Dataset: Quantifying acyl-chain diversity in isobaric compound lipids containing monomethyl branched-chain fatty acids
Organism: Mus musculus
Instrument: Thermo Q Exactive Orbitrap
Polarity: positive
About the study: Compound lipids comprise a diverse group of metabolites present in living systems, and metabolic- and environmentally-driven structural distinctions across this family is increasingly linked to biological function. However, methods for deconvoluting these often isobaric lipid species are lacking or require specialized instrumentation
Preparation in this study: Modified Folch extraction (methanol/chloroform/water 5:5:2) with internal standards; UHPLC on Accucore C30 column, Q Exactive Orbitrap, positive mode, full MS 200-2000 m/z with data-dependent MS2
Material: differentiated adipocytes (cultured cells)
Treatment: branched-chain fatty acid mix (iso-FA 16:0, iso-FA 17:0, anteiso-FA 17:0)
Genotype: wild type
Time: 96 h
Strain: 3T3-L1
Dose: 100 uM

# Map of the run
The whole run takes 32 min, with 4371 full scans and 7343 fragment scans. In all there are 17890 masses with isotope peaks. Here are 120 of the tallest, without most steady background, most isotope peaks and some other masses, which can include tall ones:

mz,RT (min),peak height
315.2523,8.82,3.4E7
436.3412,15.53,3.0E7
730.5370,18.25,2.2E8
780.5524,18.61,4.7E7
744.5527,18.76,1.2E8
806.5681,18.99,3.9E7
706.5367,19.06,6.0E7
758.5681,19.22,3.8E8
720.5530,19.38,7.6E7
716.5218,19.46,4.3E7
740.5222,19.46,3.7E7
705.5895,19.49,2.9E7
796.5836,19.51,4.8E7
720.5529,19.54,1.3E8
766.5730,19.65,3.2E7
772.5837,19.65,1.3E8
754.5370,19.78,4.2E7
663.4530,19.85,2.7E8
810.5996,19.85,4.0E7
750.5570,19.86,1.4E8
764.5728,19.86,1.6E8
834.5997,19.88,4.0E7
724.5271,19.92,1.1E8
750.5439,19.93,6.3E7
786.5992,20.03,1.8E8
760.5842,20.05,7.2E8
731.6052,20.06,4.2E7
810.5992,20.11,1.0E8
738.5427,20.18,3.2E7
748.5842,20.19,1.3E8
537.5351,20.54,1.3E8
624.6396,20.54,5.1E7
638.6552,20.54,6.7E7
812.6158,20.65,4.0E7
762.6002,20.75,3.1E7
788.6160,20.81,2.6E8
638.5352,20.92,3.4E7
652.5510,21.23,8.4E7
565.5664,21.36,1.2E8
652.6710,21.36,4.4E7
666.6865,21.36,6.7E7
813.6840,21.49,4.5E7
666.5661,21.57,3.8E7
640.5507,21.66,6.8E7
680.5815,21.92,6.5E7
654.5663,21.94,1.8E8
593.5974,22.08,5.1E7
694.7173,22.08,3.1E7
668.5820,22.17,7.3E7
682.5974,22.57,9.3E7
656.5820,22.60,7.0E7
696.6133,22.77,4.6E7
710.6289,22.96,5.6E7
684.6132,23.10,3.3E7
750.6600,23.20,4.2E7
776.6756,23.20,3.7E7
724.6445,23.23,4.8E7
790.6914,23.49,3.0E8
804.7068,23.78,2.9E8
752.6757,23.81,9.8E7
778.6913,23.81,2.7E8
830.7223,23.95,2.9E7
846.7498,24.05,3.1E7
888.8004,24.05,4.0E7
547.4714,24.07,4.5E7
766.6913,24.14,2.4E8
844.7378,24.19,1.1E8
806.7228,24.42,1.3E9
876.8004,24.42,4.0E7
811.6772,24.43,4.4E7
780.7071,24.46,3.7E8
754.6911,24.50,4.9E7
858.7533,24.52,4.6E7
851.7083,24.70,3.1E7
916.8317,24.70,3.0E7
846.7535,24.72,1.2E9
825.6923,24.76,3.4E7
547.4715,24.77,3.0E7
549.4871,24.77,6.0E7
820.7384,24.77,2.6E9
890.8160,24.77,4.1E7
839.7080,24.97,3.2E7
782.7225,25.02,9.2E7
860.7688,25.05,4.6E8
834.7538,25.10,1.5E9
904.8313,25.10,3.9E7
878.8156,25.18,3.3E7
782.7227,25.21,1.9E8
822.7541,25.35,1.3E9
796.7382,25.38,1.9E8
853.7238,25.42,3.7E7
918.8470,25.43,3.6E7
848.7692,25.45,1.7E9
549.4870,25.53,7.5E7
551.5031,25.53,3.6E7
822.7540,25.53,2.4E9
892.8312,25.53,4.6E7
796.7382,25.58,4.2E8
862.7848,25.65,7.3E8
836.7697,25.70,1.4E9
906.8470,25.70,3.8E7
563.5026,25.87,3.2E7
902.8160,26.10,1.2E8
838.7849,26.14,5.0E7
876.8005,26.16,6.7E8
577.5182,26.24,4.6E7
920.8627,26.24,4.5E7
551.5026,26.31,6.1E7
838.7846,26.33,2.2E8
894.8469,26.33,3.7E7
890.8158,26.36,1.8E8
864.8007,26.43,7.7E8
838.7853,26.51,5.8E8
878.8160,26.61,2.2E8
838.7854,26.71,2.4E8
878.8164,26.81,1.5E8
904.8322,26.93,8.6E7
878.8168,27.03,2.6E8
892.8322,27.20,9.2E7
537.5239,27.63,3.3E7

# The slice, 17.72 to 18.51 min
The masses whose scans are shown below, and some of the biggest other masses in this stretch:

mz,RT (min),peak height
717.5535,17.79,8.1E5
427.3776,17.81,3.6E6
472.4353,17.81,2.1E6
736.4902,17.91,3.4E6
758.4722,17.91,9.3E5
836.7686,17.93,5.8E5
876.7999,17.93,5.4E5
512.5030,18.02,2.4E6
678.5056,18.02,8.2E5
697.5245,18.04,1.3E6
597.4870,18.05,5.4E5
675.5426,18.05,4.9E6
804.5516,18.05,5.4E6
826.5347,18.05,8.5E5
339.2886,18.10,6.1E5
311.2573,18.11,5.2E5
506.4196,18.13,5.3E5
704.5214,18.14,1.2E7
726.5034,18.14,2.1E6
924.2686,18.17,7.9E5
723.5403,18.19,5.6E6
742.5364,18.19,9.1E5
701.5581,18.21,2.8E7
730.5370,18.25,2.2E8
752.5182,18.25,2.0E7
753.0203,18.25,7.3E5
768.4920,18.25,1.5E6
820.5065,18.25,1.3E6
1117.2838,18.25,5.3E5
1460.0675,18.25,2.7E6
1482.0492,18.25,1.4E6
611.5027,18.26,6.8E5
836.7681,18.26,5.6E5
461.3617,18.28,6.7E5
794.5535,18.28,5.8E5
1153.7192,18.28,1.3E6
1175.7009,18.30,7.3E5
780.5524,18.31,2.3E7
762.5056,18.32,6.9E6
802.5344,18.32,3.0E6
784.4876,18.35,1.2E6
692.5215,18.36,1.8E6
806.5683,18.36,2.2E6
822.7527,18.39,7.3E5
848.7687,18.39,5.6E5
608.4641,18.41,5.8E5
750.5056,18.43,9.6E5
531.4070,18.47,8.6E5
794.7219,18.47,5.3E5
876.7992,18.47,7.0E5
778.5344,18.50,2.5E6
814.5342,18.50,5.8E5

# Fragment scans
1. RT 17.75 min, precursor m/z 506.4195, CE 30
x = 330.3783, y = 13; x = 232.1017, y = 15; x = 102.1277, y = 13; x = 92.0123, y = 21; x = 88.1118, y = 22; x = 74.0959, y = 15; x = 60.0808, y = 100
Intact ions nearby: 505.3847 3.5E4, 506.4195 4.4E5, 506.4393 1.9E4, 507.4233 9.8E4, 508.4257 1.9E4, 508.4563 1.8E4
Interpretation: Ion formula probably C31H56NO4+.

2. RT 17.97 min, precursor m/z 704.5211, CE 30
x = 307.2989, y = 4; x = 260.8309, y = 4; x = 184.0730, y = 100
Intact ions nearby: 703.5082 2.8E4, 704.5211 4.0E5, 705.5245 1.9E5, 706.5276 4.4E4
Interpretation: C38H75NO8P+; most likely C38H74NO8P as [M+H]+. No structure assigned.
Peaks: 307.2989: C21H39O+; 184.0730: C5H15NO4P+

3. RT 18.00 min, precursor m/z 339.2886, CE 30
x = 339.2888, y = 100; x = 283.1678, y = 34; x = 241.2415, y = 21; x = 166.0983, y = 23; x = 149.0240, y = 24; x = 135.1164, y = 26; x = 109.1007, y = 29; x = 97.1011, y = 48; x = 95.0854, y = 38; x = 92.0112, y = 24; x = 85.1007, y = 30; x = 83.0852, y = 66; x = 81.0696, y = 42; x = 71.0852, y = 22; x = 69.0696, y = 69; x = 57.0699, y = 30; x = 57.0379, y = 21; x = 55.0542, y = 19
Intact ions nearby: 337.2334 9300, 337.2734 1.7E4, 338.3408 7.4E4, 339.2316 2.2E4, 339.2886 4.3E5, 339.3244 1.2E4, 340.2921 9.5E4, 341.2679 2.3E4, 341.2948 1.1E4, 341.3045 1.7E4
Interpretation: Composition C21H39O3+; not identified further. Likely class: Glycerolipids.
Peaks: 339.2888: precursor; 166.0983: C10H14O2+•; 135.1164: C10H15+; 109.1007: C8H13+; 97.1011: C7H13+; 95.0854: C7H11+; 85.1007: C6H13+; 83.0852: C6H11+; 81.0696: C6H9+; 71.0852: C5H11+; 69.0696: C5H9+; 57.0699: C4H9+; 55.0542: C4H7+

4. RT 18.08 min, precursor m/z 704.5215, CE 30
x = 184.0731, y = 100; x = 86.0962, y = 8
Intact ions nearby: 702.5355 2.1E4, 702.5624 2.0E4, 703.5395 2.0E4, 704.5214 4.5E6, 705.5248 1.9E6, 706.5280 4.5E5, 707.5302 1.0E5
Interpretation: [M+H]+ of PC 30:1, C38H74NO8P.
Peaks: 184.0731: C5H15NO4P+; 86.0962: C5H12N+

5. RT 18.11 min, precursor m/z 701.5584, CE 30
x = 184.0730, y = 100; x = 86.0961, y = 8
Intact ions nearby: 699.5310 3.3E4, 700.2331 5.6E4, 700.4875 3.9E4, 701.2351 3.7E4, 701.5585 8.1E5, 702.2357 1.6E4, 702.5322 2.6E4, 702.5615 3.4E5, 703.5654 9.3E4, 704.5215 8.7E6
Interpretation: sphingomyelin; SM 34:2;O2; C39H77N2O6P; [M+H]+. Only the total of carbons and double bonds is known.
Peaks: 184.0730: C5H15NO4P+; 86.0961: C5H12N+

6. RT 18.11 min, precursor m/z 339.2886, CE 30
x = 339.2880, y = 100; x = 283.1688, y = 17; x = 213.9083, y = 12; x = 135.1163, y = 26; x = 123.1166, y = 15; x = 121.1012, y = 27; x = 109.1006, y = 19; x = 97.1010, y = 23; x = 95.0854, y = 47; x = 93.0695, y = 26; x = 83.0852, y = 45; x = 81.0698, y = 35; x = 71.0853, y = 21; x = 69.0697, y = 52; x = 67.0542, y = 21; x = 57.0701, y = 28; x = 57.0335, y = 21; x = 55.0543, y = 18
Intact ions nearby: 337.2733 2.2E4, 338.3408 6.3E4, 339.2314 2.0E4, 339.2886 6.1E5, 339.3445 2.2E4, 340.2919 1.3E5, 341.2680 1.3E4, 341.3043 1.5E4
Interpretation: Composition C21H39O3+; not identified further. Likely class: Glycerolipids. May be an in-source fragment.
Peaks: 339.2880: precursor; 135.1163: C10H15+; 123.1166: C9H15+; 121.1012: C9H13+; 109.1006: C8H13+; 97.1010: C7H13+; 95.0854: C7H11+; 93.0695: C7H9+; 83.0852: C6H11+; 81.0698: C6H9+; 71.0853: C5H11+; 69.0697: C5H9+; 67.0542: C5H7+; 57.0701: C4H9+; 57.0335: C3H5O+; 55.0543: C4H7+

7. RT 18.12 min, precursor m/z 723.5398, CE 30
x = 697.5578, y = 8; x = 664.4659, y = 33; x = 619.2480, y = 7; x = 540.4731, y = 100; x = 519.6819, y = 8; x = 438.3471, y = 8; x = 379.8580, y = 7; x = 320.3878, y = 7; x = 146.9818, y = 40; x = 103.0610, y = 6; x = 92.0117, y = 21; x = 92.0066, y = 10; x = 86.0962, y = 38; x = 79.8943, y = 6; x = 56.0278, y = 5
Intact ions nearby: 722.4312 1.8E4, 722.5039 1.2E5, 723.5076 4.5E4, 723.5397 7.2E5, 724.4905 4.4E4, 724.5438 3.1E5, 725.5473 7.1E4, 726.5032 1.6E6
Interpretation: Appears at about the same time as scan 5, and together they fit one molecule, C39H77N2O6P, as [M+H]+ there and [M+Na]+ here. [M+Na]+ of SM 34:2;O2, C39H77N2O6P.
Peaks: 664.4659: C36H68NNaO6P+ loss of C3H9N; 540.4731: C34H63NNaO2+; 146.9818: C2H5NaO4P+; 86.0962: C5H12N+

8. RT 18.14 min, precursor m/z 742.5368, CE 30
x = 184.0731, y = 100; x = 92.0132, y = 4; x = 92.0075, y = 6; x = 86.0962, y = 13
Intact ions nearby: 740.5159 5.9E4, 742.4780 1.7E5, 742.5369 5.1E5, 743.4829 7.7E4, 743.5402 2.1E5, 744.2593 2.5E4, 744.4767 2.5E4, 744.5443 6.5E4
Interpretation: Composition C41H77NO8P+; not identified further. Likely class: Glycerophospholipids.
Peaks: 184.0731: C5H15NO4P+; 86.0962: C5H12N+

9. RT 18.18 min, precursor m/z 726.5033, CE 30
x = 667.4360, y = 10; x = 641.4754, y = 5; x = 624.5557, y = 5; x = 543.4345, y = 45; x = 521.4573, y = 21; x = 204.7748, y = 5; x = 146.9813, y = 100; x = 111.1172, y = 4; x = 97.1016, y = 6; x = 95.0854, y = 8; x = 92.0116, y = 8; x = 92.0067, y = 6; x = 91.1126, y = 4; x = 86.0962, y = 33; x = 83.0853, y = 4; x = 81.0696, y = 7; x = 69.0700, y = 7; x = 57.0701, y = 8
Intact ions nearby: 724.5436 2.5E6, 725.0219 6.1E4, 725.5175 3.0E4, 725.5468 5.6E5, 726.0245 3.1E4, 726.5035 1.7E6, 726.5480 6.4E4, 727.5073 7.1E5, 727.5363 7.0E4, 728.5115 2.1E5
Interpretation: Elutes with scan 4, and the two masses fit one molecule, C38H74NO8P, as [M+H]+ there and [M+Na]+ here. [M+Na]+ of PC 30:1, C38H74NO8P.
Peaks: 624.5557: C38H74NO5+; 146.9813: C2H5NaO4P+; 111.1172: C8H15+; 97.1016: C7H13+; 95.0854: C7H11+; 86.0962: C5H12N+; 83.0853: C6H11+; 81.0696: C6H9+; 69.0700: C5H9+; 57.0701: C4H9+

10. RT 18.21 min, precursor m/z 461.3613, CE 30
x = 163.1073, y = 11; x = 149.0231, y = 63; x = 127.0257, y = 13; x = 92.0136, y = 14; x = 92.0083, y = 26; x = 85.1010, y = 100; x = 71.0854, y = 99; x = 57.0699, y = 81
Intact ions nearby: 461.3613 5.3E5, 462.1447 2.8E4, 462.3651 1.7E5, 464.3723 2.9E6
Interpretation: Tentatively CC(C)CCCCCCCCOC(=O)c1ccccc1C(=O)OCCCCCCCC(C)C or a related isomer (C29H48O4, [M+H]+). Likely class: Benzene and substituted derivatives.
Possible structures for C29H48O4 [M+H]+ (probability): CC(C)CCCCCCCCOC(=O)c1ccccc1C(=O)OCCCCCCCC(C)C, p=0.16; 1-O-decyl 2-O-undecyl benzene-1,2-dicarboxylate, CCCCCCCCCCCOC(=O)c1ccccc1C(=O)OCCCCCCCCCC, p=0.08; CC(C)CCCCCCCCCCOC(=O)c1ccccc1C(=O)OCCCCCC(C)C, p=0.05; 1-O-decyl 2-O-(9-methyldecyl) benzene-1,2-dicarboxylate, CCCCCCCCCCOC(=O)c1ccccc1C(=O)OCCCCCCCCC(C)C, p=0.04; 2-O-(8-methylnonyl) 1-O-undecyl benzene-1,2-dicarboxylate, CCCCCCCCCCCOC(=O)c1ccccc1C(=O)OCCCCCCCC(C)C, p=0.03; something else, p=0.64
Peaks: 149.0231: C8H5O3+; 85.1010: C6H13+; 71.0854: C5H11+; 57.0699: C4H9+

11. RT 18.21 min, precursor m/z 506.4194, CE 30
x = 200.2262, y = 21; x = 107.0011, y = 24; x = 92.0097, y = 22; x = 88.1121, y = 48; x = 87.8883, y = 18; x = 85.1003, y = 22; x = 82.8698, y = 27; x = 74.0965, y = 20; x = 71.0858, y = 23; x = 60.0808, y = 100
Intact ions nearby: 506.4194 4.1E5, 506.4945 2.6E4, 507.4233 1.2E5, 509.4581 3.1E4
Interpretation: Composition C31H56NO4+; not identified further. A better scan would help confirm this.
Peaks: 85.1003: C6H13+; 71.0858: C5H11+

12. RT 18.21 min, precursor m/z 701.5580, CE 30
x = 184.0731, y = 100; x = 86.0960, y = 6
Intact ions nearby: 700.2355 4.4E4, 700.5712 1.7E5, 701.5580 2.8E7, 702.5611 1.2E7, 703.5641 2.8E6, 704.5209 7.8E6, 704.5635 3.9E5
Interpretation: Level 3: SM 34:2;O2 | C39H77N2O6P | [M+H]+. Only the total of carbons and double bonds is known.
Peaks: 184.0731: C5H15NO4P+; 86.0960: C5H12N+

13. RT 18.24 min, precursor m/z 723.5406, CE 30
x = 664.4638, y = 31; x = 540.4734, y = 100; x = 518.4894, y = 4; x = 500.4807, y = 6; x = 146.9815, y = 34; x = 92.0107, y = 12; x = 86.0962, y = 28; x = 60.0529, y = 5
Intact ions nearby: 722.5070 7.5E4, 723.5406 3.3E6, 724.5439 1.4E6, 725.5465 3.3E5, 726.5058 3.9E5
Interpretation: Elutes with scan 5, and the two masses fit one molecule, C39H77N2O6P, as [M+H]+ there and [M+Na]+ here. [M+Na]+ of SM 34:2;O2, C39H77N2O6P.
Peaks: 664.4638: C36H68NNaO6P+ loss of C3H9N; 540.4734: C34H63NNaO2+; 518.4894: C32H65NNaO2+; 146.9815: C2H5NaO4P+; 92.0107: C3H3NNaO+; 86.0962: C5H12N+

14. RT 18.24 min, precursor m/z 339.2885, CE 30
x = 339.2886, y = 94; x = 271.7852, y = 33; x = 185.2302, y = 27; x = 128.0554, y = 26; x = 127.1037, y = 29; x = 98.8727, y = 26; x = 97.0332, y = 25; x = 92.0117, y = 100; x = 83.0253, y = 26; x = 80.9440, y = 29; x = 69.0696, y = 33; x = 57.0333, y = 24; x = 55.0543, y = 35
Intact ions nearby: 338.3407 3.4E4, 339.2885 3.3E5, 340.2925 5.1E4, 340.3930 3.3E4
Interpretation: Composition C21H39O3+; not identified further. A better scan would help confirm this. Much of the strong signal is not assigned to this ion.

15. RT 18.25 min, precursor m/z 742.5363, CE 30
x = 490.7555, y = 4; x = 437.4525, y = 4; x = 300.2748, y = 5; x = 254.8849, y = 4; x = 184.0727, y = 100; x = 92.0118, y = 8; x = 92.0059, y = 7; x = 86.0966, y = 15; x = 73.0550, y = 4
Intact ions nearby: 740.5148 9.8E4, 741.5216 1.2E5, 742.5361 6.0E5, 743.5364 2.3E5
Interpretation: Composition C41H77NO8P+; not identified further. Likely class: Glycerophospholipids. A better scan would help confirm this.
Peaks: 184.0727: C5H15NO4P+; 86.0966: C5H12N+

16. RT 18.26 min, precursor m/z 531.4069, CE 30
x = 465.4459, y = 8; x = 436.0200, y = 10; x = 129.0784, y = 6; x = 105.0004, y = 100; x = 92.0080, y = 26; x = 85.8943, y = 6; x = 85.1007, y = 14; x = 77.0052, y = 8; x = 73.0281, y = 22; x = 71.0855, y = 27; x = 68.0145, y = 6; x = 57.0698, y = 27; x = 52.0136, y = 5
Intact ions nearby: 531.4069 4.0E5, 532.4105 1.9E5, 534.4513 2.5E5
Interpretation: Ion formula probably C30H59O5S+.
Possible structures for C30H58O5S [M+H]+ (probability): Didodecyl 3,3'-sulphinylbispropionate, CCCCCCCCCCCCOC(=O)CC[S+]([O-])CCC(=O)OCCCCCCCCCCCC, p=0.28; CCCCCCCCCCCCOC(=O)CCSCCC(=O)OCCCCCCCCCCCCO (in silico), p=0.03; something else, p=0.69
Peaks: 105.0004: C3H5O2S+; 85.1007: C6H13+; 77.0052: C2H5OS+; 73.0281: C3H5O2+; 71.0855: C5H11+; 57.0698: C4H9+

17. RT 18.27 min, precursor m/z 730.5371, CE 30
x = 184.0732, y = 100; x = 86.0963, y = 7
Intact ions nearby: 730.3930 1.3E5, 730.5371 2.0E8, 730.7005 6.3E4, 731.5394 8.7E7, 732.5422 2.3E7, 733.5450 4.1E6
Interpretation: Composition C40H77NO8P+; not identified further. Likely class: Glycerophospholipids.
Peaks: 184.0732: C5H15NO4P+; 86.0963: C5H12N+

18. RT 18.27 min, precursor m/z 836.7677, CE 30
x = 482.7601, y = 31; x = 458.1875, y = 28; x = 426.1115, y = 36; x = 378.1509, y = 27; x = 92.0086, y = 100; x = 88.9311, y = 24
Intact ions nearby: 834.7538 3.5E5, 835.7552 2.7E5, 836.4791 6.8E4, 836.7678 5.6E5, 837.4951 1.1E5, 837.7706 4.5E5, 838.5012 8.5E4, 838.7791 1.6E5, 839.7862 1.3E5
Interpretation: Ion formula probably C52H102NO6+. A better scan would help confirm this. Much of the strong signal is not assigned to this ion.

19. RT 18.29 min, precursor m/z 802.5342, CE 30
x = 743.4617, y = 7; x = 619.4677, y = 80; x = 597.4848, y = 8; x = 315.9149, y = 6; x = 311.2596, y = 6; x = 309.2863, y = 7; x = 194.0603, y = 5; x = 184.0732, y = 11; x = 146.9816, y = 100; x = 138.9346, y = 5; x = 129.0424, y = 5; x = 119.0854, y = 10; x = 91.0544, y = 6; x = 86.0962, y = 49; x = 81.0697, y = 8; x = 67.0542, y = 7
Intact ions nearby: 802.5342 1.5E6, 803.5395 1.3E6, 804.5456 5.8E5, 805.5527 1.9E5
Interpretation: C44H78NNaO8P+; most likely C44H78NO8P as [M+Na]+. No structure assigned. Likely class: Glycerophospholipids.
Peaks: 743.4617: C41H69NaO8P+ loss of C3H9N; 194.0603: C13H8NO+; 146.9816: C2H5NaO4P+; 119.0854: C9H11+; 91.0544: C7H7+; 86.0962: C5H12N+; 81.0697: C6H9+; 67.0542: C5H7+

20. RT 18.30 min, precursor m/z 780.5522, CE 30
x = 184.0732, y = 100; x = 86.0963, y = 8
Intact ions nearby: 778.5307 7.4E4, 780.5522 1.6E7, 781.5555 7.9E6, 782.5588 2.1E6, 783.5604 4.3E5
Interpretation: Elutes with scan 19, and together they fit one molecule, C44H78NO8P, as [M+Na]+ there and [M+H]+ here. That would make the ion C44H79NO8P+.
Peaks: 184.0732: C5H15NO4P+; 86.0963: C5H12N+

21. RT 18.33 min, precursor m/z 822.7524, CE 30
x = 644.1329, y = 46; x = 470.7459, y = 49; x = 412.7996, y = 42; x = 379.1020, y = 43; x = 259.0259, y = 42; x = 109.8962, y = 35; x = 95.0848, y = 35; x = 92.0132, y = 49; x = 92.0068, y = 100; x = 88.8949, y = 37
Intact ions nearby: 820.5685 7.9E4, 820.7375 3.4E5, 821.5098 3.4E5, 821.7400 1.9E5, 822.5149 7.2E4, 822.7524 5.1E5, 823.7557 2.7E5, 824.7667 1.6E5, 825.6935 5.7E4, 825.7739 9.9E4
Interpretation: Composition C51H100NO6+; not identified further. A better scan would help confirm this. Much of the strong signal is not assigned to this ion.

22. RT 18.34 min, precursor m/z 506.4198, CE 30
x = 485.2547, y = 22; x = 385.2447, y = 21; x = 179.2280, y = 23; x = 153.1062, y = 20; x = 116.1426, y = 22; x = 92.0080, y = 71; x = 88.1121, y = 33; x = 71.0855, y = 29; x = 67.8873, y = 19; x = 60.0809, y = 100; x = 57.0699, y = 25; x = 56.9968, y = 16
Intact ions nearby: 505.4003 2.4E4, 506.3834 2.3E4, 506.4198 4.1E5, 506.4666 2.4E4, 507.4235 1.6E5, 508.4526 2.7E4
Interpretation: Composition C31H56NO4+; not identified further. A better scan would help confirm this.
Peaks: 71.0855: C5H11+; 57.0699: C4H9+; 56.9968: C2HO2+

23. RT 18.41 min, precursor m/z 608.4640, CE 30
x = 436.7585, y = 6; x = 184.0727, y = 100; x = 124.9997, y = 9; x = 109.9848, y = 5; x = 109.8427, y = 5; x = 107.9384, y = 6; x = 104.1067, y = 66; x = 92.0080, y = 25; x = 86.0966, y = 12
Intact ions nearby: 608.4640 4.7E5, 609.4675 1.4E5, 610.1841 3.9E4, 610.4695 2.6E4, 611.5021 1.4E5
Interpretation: lysophosphatidylcholine; LPC 24:0; C32H66NO7P; [M+H]+. The spectrum gives chain length, not branching or attachment site.
Peaks: 184.0727: C5H15NO4P+; 124.9997: C2H6O4P+; 104.1067: C5H14NO+; 86.0966: C5H12N+

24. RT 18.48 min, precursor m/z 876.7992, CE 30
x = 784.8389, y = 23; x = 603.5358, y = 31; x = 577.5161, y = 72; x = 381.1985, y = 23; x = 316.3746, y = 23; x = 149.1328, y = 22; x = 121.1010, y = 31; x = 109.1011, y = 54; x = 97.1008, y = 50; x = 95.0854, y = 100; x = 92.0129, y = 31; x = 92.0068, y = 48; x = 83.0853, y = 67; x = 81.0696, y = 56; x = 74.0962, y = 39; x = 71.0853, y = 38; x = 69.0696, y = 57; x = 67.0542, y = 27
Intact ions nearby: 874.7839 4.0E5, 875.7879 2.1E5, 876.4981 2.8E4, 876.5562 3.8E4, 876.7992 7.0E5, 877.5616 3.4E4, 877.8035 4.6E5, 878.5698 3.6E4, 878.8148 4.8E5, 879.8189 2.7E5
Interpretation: Composition C55H106NO6+; not identified further.
Peaks: 577.5161: C37H69O4+; 149.1328: C11H17+; 121.1010: C9H13+; 109.1011: C8H13+; 97.1008: C7H13+; 95.0854: C7H11+; 83.0853: C6H11+; 81.0696: C6H9+; 71.0853: C5H11+; 69.0696: C5H9+; 67.0542: C5H7+

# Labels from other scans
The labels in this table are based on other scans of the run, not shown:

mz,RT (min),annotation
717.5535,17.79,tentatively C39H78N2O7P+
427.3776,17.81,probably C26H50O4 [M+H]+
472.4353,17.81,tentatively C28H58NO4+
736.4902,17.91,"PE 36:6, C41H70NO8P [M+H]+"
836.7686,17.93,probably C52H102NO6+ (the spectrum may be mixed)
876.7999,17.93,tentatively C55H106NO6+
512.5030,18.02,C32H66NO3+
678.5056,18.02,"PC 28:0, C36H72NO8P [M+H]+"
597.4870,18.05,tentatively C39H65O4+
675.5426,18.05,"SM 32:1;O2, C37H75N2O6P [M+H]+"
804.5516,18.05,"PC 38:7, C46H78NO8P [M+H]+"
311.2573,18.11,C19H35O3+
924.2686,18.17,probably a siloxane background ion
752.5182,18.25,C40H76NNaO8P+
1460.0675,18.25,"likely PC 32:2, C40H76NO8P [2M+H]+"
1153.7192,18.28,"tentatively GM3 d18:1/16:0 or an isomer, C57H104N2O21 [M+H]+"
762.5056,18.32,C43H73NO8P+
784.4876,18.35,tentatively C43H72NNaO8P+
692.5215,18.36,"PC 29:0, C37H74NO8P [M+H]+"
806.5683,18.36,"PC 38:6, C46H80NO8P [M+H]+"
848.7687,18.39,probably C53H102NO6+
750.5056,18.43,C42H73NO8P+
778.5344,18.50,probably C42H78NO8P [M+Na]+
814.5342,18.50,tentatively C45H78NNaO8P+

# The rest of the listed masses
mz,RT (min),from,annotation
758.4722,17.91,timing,probably [M+Na]+ of the molecule that gives 736.4902 (PE 36:6)
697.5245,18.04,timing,probably [M+Na]+ of the molecule that gives 675.5426 (SM 32:1;O2)
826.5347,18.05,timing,probably [M+Na]+ of the molecule that gives 804.5516 (PC 38:7)
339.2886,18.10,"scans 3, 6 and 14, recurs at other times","C21H39O3+ (perhaps background, or a peak's tail)"
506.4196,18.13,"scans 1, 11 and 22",tentatively C31H56NO4+
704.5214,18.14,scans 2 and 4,"PC 30:1, C38H74NO8P [M+H]+"
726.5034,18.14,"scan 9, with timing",probably [M+Na]+ of the molecule that gives 704.5214 (PC 30:1)
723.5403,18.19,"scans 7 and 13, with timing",probably [M+Na]+ of the molecule that gives 701.5581 (SM 34:2;O2)
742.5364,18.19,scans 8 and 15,C41H77NO8P+
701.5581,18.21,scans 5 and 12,"SM 34:2;O2, C39H77N2O6P [M+H]+"
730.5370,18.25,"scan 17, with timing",probably [M+H]+ of the molecule that gives 1460.0675 (likely PC 32:2)
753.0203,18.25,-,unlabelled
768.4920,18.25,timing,probably [M+K]+ of the molecule that gives 1460.0675 (likely PC 32:2)
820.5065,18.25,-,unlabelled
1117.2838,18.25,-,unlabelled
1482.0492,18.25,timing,probably [2M+Na]+ of the molecule that gives 1460.0675 (likely PC 32:2)
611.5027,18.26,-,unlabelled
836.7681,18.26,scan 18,tentatively C52H102NO6+ (the spectrum may be mixed)
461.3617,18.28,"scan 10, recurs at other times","tentatively CC(C)CCCCCCCCOC(=O)c1ccccc1C(=O)OCCCCCCCC(C)C or an isomer, C29H48O4 [M+H]+, usually a lab contaminant (perhaps background, or a peak's tail)"
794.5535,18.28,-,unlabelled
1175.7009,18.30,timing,probably [M+Na]+ of the molecule that gives 1153.7192 (tentatively GM3 d18:1/16:0 or an isomer)
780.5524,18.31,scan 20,probably C44H78NO8P [M+H]+
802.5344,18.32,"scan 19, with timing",probably [M+Na]+ of the molecule that gives 780.5524 (C44H78NO8P)
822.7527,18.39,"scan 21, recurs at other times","probably C51H100NO6+ (the spectrum may be mixed) (perhaps background, or a peak's tail)"
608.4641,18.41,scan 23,"LPC 24:0, C32H66NO7P [M+H]+"
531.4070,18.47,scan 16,tentatively C30H59O5S+
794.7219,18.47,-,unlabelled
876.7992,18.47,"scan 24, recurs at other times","C55H106NO6+ (perhaps background, or a peak's tail)"

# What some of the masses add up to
- At 17.91 min, 2 masses probably come from one molecule, PE 36:6 (C41H70NO8P): 736.4902 [M+H]+ and 758.4722 [M+Na]+.
- At 18.05 min, 2 masses probably come from one molecule, PC 38:7 (C46H78NO8P): 804.5516 [M+H]+ and 826.5347 [M+Na]+.
- At 18.05 min, 2 masses probably come from one molecule, SM 32:1;O2 (C37H75N2O6P): 675.5426 [M+H]+ and 697.5245 [M+Na]+.
- At 18.14 min, 2 masses probably come from one molecule, PC 30:1 (C38H74NO8P): 704.5214 [M+H]+ and 726.5034 [M+Na]+.
- At 18.21 min, 2 masses probably come from one molecule, SM 34:2;O2 (C39H77N2O6P): 701.5581 [M+H]+ and 723.5403 [M+Na]+.
- At 18.25 min, 4 masses probably come from one molecule, likely PC 32:2 (C40H76NO8P): 1460.0675 [2M+H]+, 730.5370 [M+H]+, 768.4920 [M+K]+ and 1482.0492 [2M+Na]+.
- At 18.28 min, 2 masses probably come from one molecule, tentatively GM3 d18:1/16:0 or an isomer (C57H104N2O21): 1153.7192 [M+H]+ and 1175.7009 [M+Na]+.
- At 18.31 min, 2 masses probably come from one molecule, C44H78NO8P: 780.5524 [M+H]+ and 802.5344 [M+Na]+.